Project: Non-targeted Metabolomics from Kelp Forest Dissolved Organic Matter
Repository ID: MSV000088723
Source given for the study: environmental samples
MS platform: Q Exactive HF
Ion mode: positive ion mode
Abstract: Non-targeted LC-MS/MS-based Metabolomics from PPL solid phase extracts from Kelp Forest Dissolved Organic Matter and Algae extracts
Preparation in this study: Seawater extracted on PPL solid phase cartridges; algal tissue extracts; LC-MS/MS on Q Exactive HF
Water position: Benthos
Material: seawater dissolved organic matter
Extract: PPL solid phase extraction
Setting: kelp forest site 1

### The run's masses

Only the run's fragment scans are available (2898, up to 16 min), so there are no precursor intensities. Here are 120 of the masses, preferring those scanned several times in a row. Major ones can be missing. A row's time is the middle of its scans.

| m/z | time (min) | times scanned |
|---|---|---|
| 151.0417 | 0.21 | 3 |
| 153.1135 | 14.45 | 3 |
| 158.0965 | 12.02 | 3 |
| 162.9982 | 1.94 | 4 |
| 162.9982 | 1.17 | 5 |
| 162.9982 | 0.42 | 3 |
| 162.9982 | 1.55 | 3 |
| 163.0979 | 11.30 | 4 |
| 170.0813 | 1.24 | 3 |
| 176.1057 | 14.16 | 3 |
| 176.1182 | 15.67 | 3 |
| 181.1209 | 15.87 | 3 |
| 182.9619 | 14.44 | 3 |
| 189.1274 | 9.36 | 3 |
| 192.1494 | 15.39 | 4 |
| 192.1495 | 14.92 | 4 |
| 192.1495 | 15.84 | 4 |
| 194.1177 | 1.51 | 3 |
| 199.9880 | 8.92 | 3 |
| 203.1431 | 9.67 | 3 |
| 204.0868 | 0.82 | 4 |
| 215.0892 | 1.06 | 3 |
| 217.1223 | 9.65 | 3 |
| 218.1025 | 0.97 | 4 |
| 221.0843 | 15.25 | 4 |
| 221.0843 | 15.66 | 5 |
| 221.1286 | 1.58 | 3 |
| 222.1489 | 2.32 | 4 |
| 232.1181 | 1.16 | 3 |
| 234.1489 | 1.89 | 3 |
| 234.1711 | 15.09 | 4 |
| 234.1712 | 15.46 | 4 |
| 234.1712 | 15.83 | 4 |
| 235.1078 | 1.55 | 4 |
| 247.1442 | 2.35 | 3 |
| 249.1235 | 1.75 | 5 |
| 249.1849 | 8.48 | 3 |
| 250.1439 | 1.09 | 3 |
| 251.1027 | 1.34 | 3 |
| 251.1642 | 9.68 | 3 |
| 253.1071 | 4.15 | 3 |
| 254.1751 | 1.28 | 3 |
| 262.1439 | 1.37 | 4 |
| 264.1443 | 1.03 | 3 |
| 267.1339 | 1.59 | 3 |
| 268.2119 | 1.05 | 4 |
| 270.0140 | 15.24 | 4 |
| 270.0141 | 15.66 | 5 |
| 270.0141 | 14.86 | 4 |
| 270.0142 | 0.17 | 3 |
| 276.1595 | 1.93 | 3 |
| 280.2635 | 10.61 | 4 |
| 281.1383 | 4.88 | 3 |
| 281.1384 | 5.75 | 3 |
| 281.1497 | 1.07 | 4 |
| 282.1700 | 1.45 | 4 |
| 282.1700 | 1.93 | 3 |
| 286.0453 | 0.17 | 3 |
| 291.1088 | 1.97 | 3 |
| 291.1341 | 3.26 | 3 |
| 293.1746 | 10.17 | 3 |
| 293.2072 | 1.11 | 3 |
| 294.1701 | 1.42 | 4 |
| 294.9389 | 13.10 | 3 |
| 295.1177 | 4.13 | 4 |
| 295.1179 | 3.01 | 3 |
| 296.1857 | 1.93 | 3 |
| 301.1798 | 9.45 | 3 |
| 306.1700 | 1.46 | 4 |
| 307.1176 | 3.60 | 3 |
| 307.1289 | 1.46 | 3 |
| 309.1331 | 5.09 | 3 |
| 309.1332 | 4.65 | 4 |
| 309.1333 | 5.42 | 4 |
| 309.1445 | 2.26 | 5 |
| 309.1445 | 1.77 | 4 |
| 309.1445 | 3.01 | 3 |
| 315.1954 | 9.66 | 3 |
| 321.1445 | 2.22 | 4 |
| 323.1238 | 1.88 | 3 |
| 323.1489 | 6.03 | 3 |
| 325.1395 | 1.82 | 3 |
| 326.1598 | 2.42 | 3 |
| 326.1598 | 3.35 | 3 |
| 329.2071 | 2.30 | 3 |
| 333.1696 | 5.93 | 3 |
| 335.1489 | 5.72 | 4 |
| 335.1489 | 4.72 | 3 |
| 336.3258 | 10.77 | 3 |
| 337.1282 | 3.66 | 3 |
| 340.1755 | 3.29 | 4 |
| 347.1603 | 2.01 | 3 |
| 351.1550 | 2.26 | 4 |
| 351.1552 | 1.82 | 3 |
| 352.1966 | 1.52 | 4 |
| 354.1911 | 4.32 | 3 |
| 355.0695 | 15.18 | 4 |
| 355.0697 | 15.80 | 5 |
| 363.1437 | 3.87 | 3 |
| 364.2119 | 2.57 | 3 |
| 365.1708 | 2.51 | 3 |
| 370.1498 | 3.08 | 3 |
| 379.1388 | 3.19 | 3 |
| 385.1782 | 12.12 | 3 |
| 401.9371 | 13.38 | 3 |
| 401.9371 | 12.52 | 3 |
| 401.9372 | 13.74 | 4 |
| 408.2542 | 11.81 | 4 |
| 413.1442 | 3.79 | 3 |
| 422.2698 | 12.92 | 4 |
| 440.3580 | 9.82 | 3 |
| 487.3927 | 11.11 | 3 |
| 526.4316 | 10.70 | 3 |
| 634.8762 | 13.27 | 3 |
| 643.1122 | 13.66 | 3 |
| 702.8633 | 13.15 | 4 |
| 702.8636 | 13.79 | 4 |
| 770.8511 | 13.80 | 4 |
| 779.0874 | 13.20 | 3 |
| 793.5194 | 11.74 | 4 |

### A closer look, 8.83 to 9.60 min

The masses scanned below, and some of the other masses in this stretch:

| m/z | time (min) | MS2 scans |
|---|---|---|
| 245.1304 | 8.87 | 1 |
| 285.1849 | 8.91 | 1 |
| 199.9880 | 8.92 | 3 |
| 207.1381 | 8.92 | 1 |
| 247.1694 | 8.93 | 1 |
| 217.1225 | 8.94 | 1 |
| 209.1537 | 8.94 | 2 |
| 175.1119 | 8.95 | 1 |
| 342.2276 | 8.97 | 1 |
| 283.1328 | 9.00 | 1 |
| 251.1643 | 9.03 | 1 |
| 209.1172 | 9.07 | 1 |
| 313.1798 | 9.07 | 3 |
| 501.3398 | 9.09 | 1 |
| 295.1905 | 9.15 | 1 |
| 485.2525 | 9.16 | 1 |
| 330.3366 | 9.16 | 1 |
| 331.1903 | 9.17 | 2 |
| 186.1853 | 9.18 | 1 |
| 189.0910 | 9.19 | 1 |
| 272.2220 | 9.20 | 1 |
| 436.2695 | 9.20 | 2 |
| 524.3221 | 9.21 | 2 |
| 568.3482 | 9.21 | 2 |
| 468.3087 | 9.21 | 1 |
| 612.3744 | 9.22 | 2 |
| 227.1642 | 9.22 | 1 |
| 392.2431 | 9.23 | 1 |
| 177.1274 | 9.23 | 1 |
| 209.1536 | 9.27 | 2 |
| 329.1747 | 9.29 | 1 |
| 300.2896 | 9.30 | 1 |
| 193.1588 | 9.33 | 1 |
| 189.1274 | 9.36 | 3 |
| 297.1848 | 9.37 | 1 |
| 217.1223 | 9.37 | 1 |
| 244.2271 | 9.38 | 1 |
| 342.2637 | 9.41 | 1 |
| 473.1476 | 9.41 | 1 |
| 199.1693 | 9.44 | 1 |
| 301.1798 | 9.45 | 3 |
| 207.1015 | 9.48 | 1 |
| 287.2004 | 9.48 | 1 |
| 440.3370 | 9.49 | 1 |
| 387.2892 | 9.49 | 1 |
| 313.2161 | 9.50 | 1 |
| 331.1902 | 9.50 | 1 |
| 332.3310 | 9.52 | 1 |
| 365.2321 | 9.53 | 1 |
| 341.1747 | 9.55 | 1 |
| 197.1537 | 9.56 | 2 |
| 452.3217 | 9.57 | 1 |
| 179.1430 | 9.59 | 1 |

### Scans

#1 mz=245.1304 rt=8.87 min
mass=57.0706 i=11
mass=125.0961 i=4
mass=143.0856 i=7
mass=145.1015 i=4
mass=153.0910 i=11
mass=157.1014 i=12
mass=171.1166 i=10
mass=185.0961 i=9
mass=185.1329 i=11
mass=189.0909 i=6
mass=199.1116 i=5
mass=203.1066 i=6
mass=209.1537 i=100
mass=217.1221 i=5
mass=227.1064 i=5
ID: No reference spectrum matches. No confident formula. Neutral losses: HCl to 209.1537. Low-mass fragments fit 157.1014 C12H13+, 143.0856 C11H11+.

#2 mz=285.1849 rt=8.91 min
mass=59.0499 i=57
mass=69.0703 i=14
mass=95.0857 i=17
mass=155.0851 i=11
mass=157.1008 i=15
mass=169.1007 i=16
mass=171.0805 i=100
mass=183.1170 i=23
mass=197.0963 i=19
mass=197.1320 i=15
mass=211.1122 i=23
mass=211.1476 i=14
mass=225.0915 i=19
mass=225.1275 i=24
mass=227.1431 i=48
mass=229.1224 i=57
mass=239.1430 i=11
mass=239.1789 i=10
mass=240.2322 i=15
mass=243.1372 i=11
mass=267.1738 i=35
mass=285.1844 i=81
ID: The ion is C19H25O2+. Confidence 1.00.
Fragment ions:
- 59.0499 C3H7O+
- 69.0703 C5H9+
- 95.0857 C7H11+ (loss of C12H14O2)
- 155.0851 C12H11+ (loss of C7H14O2)
- 157.1008 C12H13+ (loss of C7H12O2)
- 169.1007 C13H13+ (loss of C6H12O2)
- 171.0805 C12H11O+ (loss of C7H14O)
- 183.1170 C14H15+ (loss of C5H10O2)
- 197.0963 C14H13O+ (loss of C5H12O)
- 197.1320 C15H17+ (loss of C4H8O2)
- 211.1122 C15H15O+ (loss of C4H10O)
- 225.1275 C16H17O+ (loss of C3H8O)
- 227.1431 C16H19O+ (loss of C3H6O)
- 229.1224 C15H17O2+ (loss of C4H8)
- 239.1430 C17H19O+ (loss of C2H6O)
- 285.1844 precursor

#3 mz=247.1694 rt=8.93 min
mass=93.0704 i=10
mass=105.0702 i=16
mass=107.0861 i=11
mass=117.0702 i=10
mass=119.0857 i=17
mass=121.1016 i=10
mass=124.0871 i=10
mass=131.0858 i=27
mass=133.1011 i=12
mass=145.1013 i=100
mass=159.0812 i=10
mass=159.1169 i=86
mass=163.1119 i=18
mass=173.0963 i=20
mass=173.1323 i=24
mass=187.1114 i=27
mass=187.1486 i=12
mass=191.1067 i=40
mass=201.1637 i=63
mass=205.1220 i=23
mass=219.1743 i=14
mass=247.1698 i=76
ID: The ion is C16H23O2+. Confidence 1.00.
Fragment ions:
- 93.0704 C7H9+ (loss of C9H14O2)
- 105.0702 C8H9+ (loss of C8H14O2)
- 107.0861 C8H11+ (loss of C8H12O2)
- 117.0702 C9H9+ (loss of C7H14O2)
- 119.0857 C9H11+ (loss of C7H12O2)
- 121.1016 C9H13+ (loss of C7H10O2)
- 131.0858 C10H11+ (loss of C6H12O2)
- 133.1011 C10H13+ (loss of C6H10O2)
- 145.1013 C11H13+ (loss of C5H10O2)
- 159.0812 C11H11O+ (loss of C5H12O)
- 159.1169 C12H15+ (loss of C4H8O2)
- 163.1119 C11H15O+ (loss of C5H8O)
- 173.0963 C12H13O+ (loss of C4H10O)
- 173.1323 C13H17+ (loss of C3H6O2)
- 187.1114 C13H15O+ (loss of C3H8O)
- 187.1486 C14H19+ (loss of C2H4O2)
- 191.1067 C12H15O2+ (loss of C4H8)
- 201.1637 C15H21+ (loss of CH2O2)
- 205.1220 C13H17O2+ (loss of C3H6)
- 219.1743 C15H23O+ (loss of CO)
- 247.1698 precursor

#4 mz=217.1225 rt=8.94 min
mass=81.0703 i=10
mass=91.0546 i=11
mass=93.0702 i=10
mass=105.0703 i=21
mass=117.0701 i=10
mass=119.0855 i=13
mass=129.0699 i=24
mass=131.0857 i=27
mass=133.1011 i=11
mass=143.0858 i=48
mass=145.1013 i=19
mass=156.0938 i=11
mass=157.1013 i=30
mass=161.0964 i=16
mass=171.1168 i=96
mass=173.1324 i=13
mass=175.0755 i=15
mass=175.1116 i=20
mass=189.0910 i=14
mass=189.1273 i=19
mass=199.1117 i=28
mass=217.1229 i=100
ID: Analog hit: Dehydrocostus lactone | C=C1C(=O)OC2C1CCC(=C)C1CCC(=C)C12 | [M+H]+ | delta -14.0157 | -CH2. That gives C14H16O2 ([M+H]+). Probably one CH2 fewer (demethylated form or lower homolog); the site is not known. The link is tentative.
Fragment ions:
- 81.0703 C6H9+ (loss of C8H8O2)
- 91.0546 C7H7+ (loss of C7H10O2)
- 93.0702 C7H9+ (loss of C7H8O2)
- 105.0703 C8H9+ (loss of C6H8O2)
- 117.0701 C9H9+ (loss of C5H8O2)
- 119.0855 C9H11+ (loss of C5H6O2)
- 129.0699 C10H9+ (loss of C4H8O2)
- 131.0857 C10H11+ (loss of C4H6O2)
- 133.1011 C10H13+ (loss of C4H4O2)
- 143.0858 C11H11+ (loss of C3H6O2)
- 145.1013 C11H13+ (loss of C3H4O2)
- 156.0938 C12H12+•
- 157.1013 C12H13+ (loss of C2H4O2)
- 161.0964 C11H13O+ (loss of C3H4O)
- 171.1168 C13H15+ (loss of CH2O2)
- 173.1324 C13H17+ (loss of CO2)
- 175.0755 C11H11O2+ (loss of C3H6)
- 189.0910 C12H13O2+ (loss of C2H4)
- 189.1273 C13H17O+ (loss of CO)
- 199.1117 C14H15O+ (loss of H2O)
- 217.1229 precursor

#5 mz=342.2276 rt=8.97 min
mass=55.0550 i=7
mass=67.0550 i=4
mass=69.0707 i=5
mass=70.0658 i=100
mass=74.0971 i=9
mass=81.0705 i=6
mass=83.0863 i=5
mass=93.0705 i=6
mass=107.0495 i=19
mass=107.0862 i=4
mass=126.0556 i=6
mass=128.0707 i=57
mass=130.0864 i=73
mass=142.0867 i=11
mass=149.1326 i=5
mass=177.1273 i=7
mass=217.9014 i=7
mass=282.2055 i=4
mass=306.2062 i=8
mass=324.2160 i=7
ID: C18H32NO5+; most likely C18H31NO5 as [M+H]+. No structure assigned. Confidence 0.82. Class: Carboxylic acids and derivatives.
Fragment ions:
- 55.0550 C4H7+
- 67.0550 C5H7+
- 69.0707 C5H9+
- 70.0658 C4H8N+
- 74.0971 C4H12N+
- 81.0705 C6H9+
- 83.0863 C6H11+
- 93.0705 C7H9+
- 107.0495 C7H7O+
- 107.0862 C8H11+
- 126.0556 C6H8NO2+
- 128.0707 C6H10NO2+
- 130.0864 C6H12NO2+
- 142.0867 C7H12NO2+
- 149.1326 C11H17+ (loss of C7H15NO5)
- 177.1273 C12H17O+ (loss of C6H15NO4)
- 306.2062 C18H28NO3+ (loss of 2 H2O)

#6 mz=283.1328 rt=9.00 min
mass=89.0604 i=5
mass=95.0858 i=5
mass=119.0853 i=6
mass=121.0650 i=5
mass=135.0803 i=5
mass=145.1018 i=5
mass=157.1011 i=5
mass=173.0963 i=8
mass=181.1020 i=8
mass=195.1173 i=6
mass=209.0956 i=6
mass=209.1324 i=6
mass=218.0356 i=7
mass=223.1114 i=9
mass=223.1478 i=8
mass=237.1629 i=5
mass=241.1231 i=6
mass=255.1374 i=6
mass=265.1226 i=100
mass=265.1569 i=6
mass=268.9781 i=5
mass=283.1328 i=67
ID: The ion is C18H19O3+. Confidence 1.00.
Fragment ions:
- 95.0858 C7H11+ (loss of C11H8O3)
- 119.0853 C9H11+ (loss of C9H8O3)
- 121.0650 C8H9O+ (loss of C10H10O2)
- 135.0803 C9H11O+ (loss of C9H8O2)
- 145.1018 C11H13+ (loss of C7H6O3)
- 157.1011 C12H13+ (loss of C6H6O3)
- 173.0963 C12H13O+ (loss of C6H6O2)
- 181.1020 C14H13+ (loss of C4H6O3)
- 195.1173 C15H15+ (loss of C3H4O3)
- 209.1324 C16H17+ (loss of C2H2O3)
- 223.1114 C16H15O+ (loss of C2H4O2)
- 241.1231 C16H17O2+ (loss of C2H2O)
- 265.1226 C18H17O2+ (loss of H2O)
- 283.1328 precursor

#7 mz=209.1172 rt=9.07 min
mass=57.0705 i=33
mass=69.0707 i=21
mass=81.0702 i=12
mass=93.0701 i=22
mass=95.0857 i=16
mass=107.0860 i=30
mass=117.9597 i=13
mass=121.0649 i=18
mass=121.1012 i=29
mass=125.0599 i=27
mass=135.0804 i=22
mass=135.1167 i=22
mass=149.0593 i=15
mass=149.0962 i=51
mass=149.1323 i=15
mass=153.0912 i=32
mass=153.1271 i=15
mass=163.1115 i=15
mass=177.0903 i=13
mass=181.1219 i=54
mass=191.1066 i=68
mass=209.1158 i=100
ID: The ion is C12H17O3+. Confidence 0.99.
Fragment ions:
- 57.0705 C4H9+ (loss of C8H8O3)
- 69.0707 C5H9+ (loss of C7H8O3)
- 81.0702 C6H9+ (loss of C6H8O3)
- 93.0701 C7H9+ (loss of C5H8O3)
- 95.0857 C7H11+ (loss of C5H6O3)
- 107.0860 C8H11+ (loss of C4H6O3)
- 121.0649 C8H9O+ (loss of C4H8O2)
- 121.1012 C9H13+ (loss of C3H4O3)
- 125.0599 C7H9O2+ (loss of C5H8O)
- 135.0804 C9H11O+ (loss of C3H6O2)
- 135.1167 C10H15+ (loss of C2H2O3)
- 149.0593 C9H9O2+ (loss of C3H8O)
- 149.0962 C10H13O+ (loss of C2H4O2)
- 153.0912 C9H13O2+ (loss of C3H4O)
- 153.1271 C10H17O+ (loss of C2O2)
- 163.1115 C11H15O+ (loss of CH2O2)
- 181.1219 C11H17O2+ (loss of CO)
- 191.1066 C12H15O2+ (loss of H2O)
- 209.1158 precursor

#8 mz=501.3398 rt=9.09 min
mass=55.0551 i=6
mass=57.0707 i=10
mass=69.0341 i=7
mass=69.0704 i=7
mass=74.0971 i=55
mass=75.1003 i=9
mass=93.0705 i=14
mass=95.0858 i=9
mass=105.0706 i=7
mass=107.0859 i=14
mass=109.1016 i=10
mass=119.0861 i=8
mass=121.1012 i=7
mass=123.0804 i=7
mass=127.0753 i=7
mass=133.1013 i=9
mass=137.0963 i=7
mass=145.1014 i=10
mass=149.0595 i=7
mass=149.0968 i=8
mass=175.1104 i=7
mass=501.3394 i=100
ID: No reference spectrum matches. No confident formula. Low-mass fragments fit 149.0968 C10H13O+, 145.1014 C11H13+, 137.0963 C9H13O+, 133.1013 C10H13+, 127.0753 C7H11O2+, 123.0804 C8H11O+, 121.1012 C9H13+, 119.0861 C9H11+, 109.1016 C8H13+, 107.0859 C8H11+, 105.0706 C8H9+, 95.0858 C7H11+, 93.0705 C7H9+, 74.0971 C4H12N+, 69.0704 C5H9+, 69.0341 C4H5O+.

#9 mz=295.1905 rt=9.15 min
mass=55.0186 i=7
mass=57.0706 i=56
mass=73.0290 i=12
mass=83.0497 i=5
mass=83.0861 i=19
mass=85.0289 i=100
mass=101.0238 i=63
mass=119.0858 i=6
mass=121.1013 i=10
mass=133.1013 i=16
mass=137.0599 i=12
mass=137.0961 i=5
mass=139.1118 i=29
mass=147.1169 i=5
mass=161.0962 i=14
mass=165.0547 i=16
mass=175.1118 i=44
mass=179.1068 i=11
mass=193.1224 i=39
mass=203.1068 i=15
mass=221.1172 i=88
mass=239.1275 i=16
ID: C17H27O4+; most likely C17H26O4 as [M+H]+. No structure assigned. Confidence 0.88.
Fragment ions:
- 55.0186 C3H3O+
- 57.0706 C4H9+
- 73.0290 C3H5O2+
- 83.0497 C5H7O+
- 83.0861 C6H11+
- 85.0289 C4H5O2+
- 101.0238 C4H5O3+ (loss of C13H22O)
- 119.0858 C9H11+ (loss of C8H16O4)
- 121.1013 C9H13+ (loss of C8H14O4)
- 133.1013 C10H13+ (loss of C7H14O4)
- 137.0599 C8H9O2+ (loss of C9H18O2)
- 137.0961 C9H13O+ (loss of C8H14O3)
- 139.1118 C9H15O+ (loss of C8H12O3)
- 147.1169 C11H15+ (loss of C6H12O4)
- 161.0962 C11H13O+ (loss of C6H14O3)
- 165.0547 C9H9O3+ (loss of C8H18O)
- 175.1118 C12H15O+ (loss of C5H12O3)
- 179.1068 C11H15O2+ (loss of C6H12O2)
- 193.1224 C12H17O2+ (loss of C5H10O2)
- 221.1172 C13H17O3+ (loss of C4H10O)
- 239.1275 C13H19O4+ (loss of C4H8)

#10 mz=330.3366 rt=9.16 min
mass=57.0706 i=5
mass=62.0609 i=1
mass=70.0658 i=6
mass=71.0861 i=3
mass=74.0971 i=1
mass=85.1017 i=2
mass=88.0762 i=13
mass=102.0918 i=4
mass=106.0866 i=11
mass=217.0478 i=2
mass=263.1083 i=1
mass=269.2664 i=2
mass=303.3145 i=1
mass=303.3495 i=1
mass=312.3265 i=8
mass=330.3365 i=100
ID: The ion is C20H44NO2+. Confidence 1.00.
Fragment ions:
- 57.0706 C4H9+
- 71.0861 C5H11+
- 85.1017 C6H13+
- 312.3265 C20H42NO+ (loss of H2O)
- 330.3365 precursor

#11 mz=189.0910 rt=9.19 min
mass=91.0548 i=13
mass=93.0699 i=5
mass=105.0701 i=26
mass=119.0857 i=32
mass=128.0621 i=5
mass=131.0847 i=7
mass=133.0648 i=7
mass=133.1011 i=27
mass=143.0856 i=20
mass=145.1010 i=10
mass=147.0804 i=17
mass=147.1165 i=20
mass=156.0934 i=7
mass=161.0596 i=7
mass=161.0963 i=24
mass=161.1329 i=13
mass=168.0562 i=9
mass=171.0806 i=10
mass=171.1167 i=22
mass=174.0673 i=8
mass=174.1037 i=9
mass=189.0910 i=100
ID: The ion is C12H13O2+. Confidence 1.00.
Fragment ions:
- 91.0548 C7H7+ (loss of C5H6O2)
- 93.0699 C7H9+ (loss of C5H4O2)
- 105.0701 C8H9+ (loss of C4H4O2)
- 119.0857 C9H11+ (loss of C3H2O2)
- 128.0621 C10H8+•
- 133.0648 C9H9O+ (loss of C3H4O)
- 133.1011 C10H13+ (loss of C2O2)
- 143.0856 C11H11+ (loss of CH2O2)
- 145.1010 C11H13+ (loss of CO2)
- 147.0804 C10H11O+ (loss of C2H2O)
- 161.0596 C10H9O2+ (loss of C2H4)
- 161.0963 C11H13O+ (loss of CO)
- 171.0806 C12H11O+ (loss of H2O)
- 174.0673 C11H10O2+•
- 189.0910 precursor

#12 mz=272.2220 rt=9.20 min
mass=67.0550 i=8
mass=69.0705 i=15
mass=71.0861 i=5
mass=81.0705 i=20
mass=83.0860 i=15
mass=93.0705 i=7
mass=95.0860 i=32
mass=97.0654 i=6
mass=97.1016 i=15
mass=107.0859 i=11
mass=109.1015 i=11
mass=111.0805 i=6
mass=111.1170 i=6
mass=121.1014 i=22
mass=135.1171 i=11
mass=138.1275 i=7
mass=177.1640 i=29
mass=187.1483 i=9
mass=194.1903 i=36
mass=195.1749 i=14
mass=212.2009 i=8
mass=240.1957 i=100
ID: C15H30NO3+; most likely C15H29NO3 as [M+H]+. No structure assigned. Confidence 0.98.
Fragment ions:
- 67.0550 C5H7+
- 69.0705 C5H9+
- 71.0861 C5H11+
- 81.0705 C6H9+ (loss of C9H21NO3)
- 83.0860 C6H11+ (loss of C9H19NO3)
- 93.0705 C7H9+
- 95.0860 C7H11+ (loss of C8H19NO3)
- 97.0654 C6H9O+ (loss of C9H21NO2)
- 97.1016 C7H13+ (loss of C8H17NO3)
- 107.0859 C8H11+
- 109.1015 C8H13+ (loss of C7H17NO3)
- 111.0805 C7H11O+ (loss of C8H19NO2)
- 111.1170 C8H15+ (loss of C7H15NO3)
- 121.1014 C9H13+
- 135.1171 C10H15+
- 138.1275 C9H16N+ (loss of C6H14O3)
- 177.1640 C13H21+
- 187.1483 C14H19+
- 194.1903 C13H24N+ (loss of C2H6O3)
- 195.1749 C13H23O+ (loss of C2H7NO2)
- 212.2009 C13H26NO+ (loss of C2H4O2)
- 240.1957 C14H26NO2+ (loss of CH4O)

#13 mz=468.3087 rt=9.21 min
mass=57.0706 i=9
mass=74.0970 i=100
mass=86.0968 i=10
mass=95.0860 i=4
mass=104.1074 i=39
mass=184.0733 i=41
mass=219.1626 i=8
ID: Lipid: LPC 14:0 (C22H46NO7P, [M+H]+).
Fragment ions:
- 57.0706 C4H9+
- 74.0970 C4H12N+
- 86.0968 C5H12N+
- 95.0860 C7H11+
- 104.1074 C5H14NO+
- 184.0733 C5H15NO4P+

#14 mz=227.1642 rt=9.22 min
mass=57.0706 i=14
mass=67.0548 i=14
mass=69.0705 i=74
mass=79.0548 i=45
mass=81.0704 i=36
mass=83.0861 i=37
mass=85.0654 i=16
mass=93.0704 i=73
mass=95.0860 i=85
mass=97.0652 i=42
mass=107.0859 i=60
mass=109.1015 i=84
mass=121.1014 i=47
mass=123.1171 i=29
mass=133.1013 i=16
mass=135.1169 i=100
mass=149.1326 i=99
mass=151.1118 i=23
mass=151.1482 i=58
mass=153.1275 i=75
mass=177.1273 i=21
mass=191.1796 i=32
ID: C13H23O3+; most likely C13H22O3 as [M+H]+. No structure assigned. Confidence 0.79.
Fragment ions:
- 57.0706 C4H9+ (loss of C9H14O3)
- 67.0548 C5H7+ (loss of C8H16O3)
- 69.0705 C5H9+ (loss of C8H14O3)
- 79.0548 C6H7+ (loss of C7H16O3)
- 81.0704 C6H9+ (loss of C7H14O3)
- 83.0861 C6H11+ (loss of C7H12O3)
- 85.0654 C5H9O+ (loss of C8H14O2)
- 93.0704 C7H9+ (loss of C6H14O3)
- 95.0860 C7H11+ (loss of C6H12O3)
- 97.0652 C6H9O+ (loss of C7H14O2)
- 107.0859 C8H11+ (loss of C5H12O3)
- 109.1015 C8H13+ (loss of C5H10O3)
- 121.1014 C9H13+ (loss of C4H10O3)
- 123.1171 C9H15+ (loss of C4H8O3)
- 133.1013 C10H13+
- 135.1169 C10H15+ (loss of C3H8O3)
- 149.1326 C11H17+ (loss of C2H6O3)
- 151.1118 C10H15O+ (loss of C3H8O2)
- 151.1482 C11H19+ (loss of C2H4O3)
- 153.1275 C10H17O+ (loss of C3H6O2)
- 177.1273 C12H17O+
Candidates for C13H22O3 [M+H]+, with the chance of each:
- 44% Methyl dihydrojasmonate, CCCCCC1C(=O)CCC1CC(=O)OC
- 56% not listed

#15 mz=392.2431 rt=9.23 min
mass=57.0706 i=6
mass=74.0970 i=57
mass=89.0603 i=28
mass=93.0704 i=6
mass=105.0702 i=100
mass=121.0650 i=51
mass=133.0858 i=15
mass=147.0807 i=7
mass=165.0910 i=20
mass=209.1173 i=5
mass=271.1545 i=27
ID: The ion is C22H34NO5+. Confidence 1.00.
Fragment ions:
- 57.0706 C4H9+
- 93.0704 C7H9+
- 105.0702 C8H9+
- 121.0650 C8H9O+
- 147.0807 C10H11O+
- 165.0910 C10H13O2+
- 209.1173 C12H17O3+ (loss of C10H17NO2)
- 271.1545 C14H23O5+ (loss of C8H11N)

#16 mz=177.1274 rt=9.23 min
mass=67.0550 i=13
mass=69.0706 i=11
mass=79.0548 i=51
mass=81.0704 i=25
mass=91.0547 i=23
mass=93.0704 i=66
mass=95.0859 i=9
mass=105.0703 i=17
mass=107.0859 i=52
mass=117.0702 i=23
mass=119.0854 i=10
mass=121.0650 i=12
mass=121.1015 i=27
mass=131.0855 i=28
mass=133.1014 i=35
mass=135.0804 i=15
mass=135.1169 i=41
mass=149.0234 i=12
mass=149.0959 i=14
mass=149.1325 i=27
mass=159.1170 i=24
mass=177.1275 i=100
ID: The ion is C12H17O+. Confidence 1.00.
Fragment ions:
- 67.0550 C5H7+ (loss of C7H10O)
- 69.0706 C5H9+ (loss of C7H8O)
- 79.0548 C6H7+ (loss of C6H10O)
- 81.0704 C6H9+ (loss of C6H8O)
- 91.0547 C7H7+ (loss of C5H10O)
- 93.0704 C7H9+ (loss of C5H8O)
- 95.0859 C7H11+ (loss of C5H6O)
- 105.0703 C8H9+ (loss of C4H8O)
- 107.0859 C8H11+ (loss of C4H6O)
- 117.0702 C9H9+ (loss of C3H8O)
- 119.0854 C9H11+ (loss of C3H6O)
- 121.0650 C8H9O+ (loss of C4H8)
- 121.1015 C9H13+ (loss of C3H4O)
- 131.0855 C10H11+ (loss of C2H6O)
- 133.1014 C10H13+ (loss of C2H4O)
- 135.0804 C9H11O+ (loss of C3H6)
- 135.1169 C10H15+ (loss of C2H2O)
- 149.0959 C10H13O+ (loss of C2H4)
- 149.1325 C11H17+ (loss of CO)
- 159.1170 C12H15+ (loss of H2O)
- 177.1275 precursor

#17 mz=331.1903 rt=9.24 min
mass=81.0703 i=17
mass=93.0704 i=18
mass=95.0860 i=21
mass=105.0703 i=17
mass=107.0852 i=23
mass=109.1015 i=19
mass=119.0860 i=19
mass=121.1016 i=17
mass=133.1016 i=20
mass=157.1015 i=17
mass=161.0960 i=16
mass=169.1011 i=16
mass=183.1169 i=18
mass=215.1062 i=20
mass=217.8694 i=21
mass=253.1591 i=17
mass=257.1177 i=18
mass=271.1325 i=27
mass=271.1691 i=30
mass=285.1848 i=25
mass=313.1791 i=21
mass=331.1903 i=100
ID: The ion is C20H27O4+. Confidence 1.00.
Fragment ions:
- 81.0703 C6H9+
- 93.0704 C7H9+
- 95.0860 C7H11+
- 105.0703 C8H9+
- 107.0852 C8H11+
- 109.1015 C8H13+
- 119.0860 C9H11+
- 121.1016 C9H13+
- 133.1016 C10H13+ (loss of C10H14O4)
- 157.1015 C12H13+ (loss of C8H14O4)
- 161.0960 C11H13O+ (loss of C9H14O3)
- 169.1011 C13H13+ (loss of C7H14O4)
- 183.1169 C14H15+ (loss of C6H12O4)
- 253.1591 C18H21O+ (loss of C2H6O3)
- 257.1177 C16H17O3+ (loss of C4H10O)
- 271.1691 C18H23O2+ (loss of C2H4O2)
- 285.1848 C19H25O2+ (loss of CH2O2)
- 331.1903 precursor

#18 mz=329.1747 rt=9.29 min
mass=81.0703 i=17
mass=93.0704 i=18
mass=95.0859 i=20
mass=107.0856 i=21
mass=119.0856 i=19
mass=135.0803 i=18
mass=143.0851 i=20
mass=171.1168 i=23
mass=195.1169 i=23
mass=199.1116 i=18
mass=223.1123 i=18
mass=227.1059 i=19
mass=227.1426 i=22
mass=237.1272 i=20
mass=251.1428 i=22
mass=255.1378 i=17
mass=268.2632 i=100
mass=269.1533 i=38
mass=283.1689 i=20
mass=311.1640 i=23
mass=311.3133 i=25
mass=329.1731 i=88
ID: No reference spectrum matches. No confident formula. Neutral losses: H2O to 311.1640, CH2O2 to 283.1689, C2H4O2 to 269.1533. Low-mass fragments fit 171.1168 C13H15+, 135.0803 C9H11O+, 119.0856 C9H11+, 107.0856 C8H11+, 95.0859 C7H11+, 93.0704 C7H9+, 81.0703 C6H9+.

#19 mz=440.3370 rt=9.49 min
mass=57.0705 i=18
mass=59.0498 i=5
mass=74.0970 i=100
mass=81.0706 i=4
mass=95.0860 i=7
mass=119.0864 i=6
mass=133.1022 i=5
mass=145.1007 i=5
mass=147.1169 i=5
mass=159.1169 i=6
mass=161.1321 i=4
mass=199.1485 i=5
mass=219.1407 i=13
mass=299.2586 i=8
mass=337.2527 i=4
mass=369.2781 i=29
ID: Ion formula probably C25H46NO5+. Confidence 0.85. Class: Steroids and steroid derivatives.
Fragment ions:
- 57.0705 C4H9+
- 59.0498 C3H7O+
- 81.0706 C6H9+
- 95.0860 C7H11+
- 119.0864 C9H11+
- 133.1022 C10H13+
- 145.1007 C11H13+
- 147.1169 C11H15+
- 159.1169 C12H15+
- 161.1321 C12H17+
- 199.1485 C15H19+
- 299.2586 C18H35O3+ (loss of C7H11NO2)
- 337.2527 C24H33O+

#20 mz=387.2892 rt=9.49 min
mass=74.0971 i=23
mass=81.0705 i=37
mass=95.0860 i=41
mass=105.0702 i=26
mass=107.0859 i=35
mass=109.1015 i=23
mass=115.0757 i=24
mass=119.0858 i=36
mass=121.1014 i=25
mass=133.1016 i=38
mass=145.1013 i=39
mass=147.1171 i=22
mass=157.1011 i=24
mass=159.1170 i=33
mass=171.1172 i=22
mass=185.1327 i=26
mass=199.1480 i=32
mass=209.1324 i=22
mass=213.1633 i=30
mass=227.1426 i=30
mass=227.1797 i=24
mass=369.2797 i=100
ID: [M+H-2H2O]+ of C25H42O5; probably Cholic Acid, Methyl Ester, COC(=O)CCC(C)C1CCC2C3C(O)CC4CC(O)CCC4(C)C3CC(O)C12C or a near isomer. Confidence 0.72. Class: Steroids and steroid derivatives.
Fragment ions:
- 81.0705 C6H9+
- 95.0860 C7H11+
- 105.0702 C8H9+
- 107.0859 C8H11+
- 109.1015 C8H13+
- 115.0757 C6H11O2+
- 119.0858 C9H11+
- 121.1014 C9H13+
- 133.1016 C10H13+
- 145.1013 C11H13+
- 147.1171 C11H15+
- 157.1011 C12H13+
- 159.1170 C12H15+
- 171.1172 C13H15+
- 185.1327 C14H17+
- 199.1480 C15H19+ (loss of C10H20O3)
- 209.1324 C16H17+
- 227.1426 C16H19O+ (loss of C9H20O2)
- 227.1797 C17H23+ (loss of C8H16O3)
- 369.2797 C25H37O2+ (loss of H2O)
Candidates for C25H42O5 [M+H-2H2O]+, with the chance of each:
- 27% Cholic Acid, Methyl Ester, COC(=O)CCC(C)C1CCC2C3C(O)CC4CC(O)CCC4(C)C3CC(O)C12C
- 3% CC(CC(C)C1CCC2C3C(O)CC4CC(O)CCC4(C)C3CC(O)C12C)C(=O)O
- 3% COC(=O)CCC(C)C1CC(O)C2C3C(O)CC4CC(O)CCC4(C)C3CCC12C
- 67% not listed

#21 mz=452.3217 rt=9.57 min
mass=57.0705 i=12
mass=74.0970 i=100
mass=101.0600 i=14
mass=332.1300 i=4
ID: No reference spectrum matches. Candidate ion formulas, none certain: C22H46NO8+, score 0.84. Under C22H46NO8+: fragments: 101.0600 C5H9O2+, 57.0705 C4H9+.

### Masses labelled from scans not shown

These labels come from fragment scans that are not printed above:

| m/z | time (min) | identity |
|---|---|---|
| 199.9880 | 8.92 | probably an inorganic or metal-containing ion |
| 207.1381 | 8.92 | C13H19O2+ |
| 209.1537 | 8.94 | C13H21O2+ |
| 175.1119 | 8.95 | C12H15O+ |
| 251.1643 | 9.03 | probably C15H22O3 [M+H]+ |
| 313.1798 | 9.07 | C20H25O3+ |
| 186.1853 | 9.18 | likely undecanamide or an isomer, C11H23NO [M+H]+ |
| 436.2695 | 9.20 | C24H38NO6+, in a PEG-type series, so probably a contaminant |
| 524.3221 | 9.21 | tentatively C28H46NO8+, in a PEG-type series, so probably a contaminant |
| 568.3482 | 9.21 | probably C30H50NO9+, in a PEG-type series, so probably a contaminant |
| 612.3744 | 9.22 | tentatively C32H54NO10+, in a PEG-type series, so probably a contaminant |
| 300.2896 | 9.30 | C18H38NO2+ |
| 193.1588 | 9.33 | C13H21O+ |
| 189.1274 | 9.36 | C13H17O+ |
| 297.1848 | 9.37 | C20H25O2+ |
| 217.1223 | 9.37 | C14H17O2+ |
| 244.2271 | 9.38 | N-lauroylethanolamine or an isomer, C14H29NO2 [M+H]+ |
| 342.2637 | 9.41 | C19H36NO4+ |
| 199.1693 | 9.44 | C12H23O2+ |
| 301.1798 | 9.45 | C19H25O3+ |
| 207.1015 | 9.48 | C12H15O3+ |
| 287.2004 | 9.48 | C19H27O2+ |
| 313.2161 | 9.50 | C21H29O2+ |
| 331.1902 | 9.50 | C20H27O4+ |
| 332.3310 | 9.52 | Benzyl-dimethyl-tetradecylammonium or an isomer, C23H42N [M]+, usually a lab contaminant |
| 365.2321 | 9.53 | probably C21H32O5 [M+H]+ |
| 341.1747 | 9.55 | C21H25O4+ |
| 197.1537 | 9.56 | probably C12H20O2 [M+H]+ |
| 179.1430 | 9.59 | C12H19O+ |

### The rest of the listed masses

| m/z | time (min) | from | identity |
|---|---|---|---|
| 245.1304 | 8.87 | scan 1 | unknown |
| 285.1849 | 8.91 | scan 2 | C19H25O2+ |
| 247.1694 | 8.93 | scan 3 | C16H23O2+ |
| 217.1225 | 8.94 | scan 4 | probably C14H16O2 [M+H]+ |
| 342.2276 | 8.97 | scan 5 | probably C18H31NO5 [M+H]+ |
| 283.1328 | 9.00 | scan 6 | C18H19O3+ |
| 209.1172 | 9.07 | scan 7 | C12H17O3+ |
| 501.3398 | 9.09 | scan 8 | unknown |
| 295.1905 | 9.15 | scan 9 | probably C17H26O4 [M+H]+ |
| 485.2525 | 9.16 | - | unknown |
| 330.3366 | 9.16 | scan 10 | C20H44NO2+ |
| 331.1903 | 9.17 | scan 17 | C20H27O4+ |
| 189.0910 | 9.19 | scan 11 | C12H13O2+ |
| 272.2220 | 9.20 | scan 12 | probably C15H29NO3 [M+H]+ |
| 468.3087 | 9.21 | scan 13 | LPC 14:0, C22H46NO7P [M+H]+ |
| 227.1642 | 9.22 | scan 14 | probably C13H22O3 [M+H]+ |
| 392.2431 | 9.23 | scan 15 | C22H34NO5+, in a PEG-type series, so probably a contaminant |
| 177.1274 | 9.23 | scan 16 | C12H17O+ |
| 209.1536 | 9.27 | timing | probably [M+H-H2O]+ of the molecule that gives 227.1642 (C13H22O3) |
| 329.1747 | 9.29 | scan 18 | unknown |
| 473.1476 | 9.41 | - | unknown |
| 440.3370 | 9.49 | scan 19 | tentatively C25H46NO5+ |
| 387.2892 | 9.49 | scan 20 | likely Cholic Acid, Methyl Ester or an isomer, C25H42O5 [M+H-2H2O]+ |
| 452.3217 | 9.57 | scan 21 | unknown |

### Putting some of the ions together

- At 9.22 min, 2 masses probably come from one molecule, C13H22O3: 227.1642 [M+H]+ and 209.1536 [M+H-H2O]+.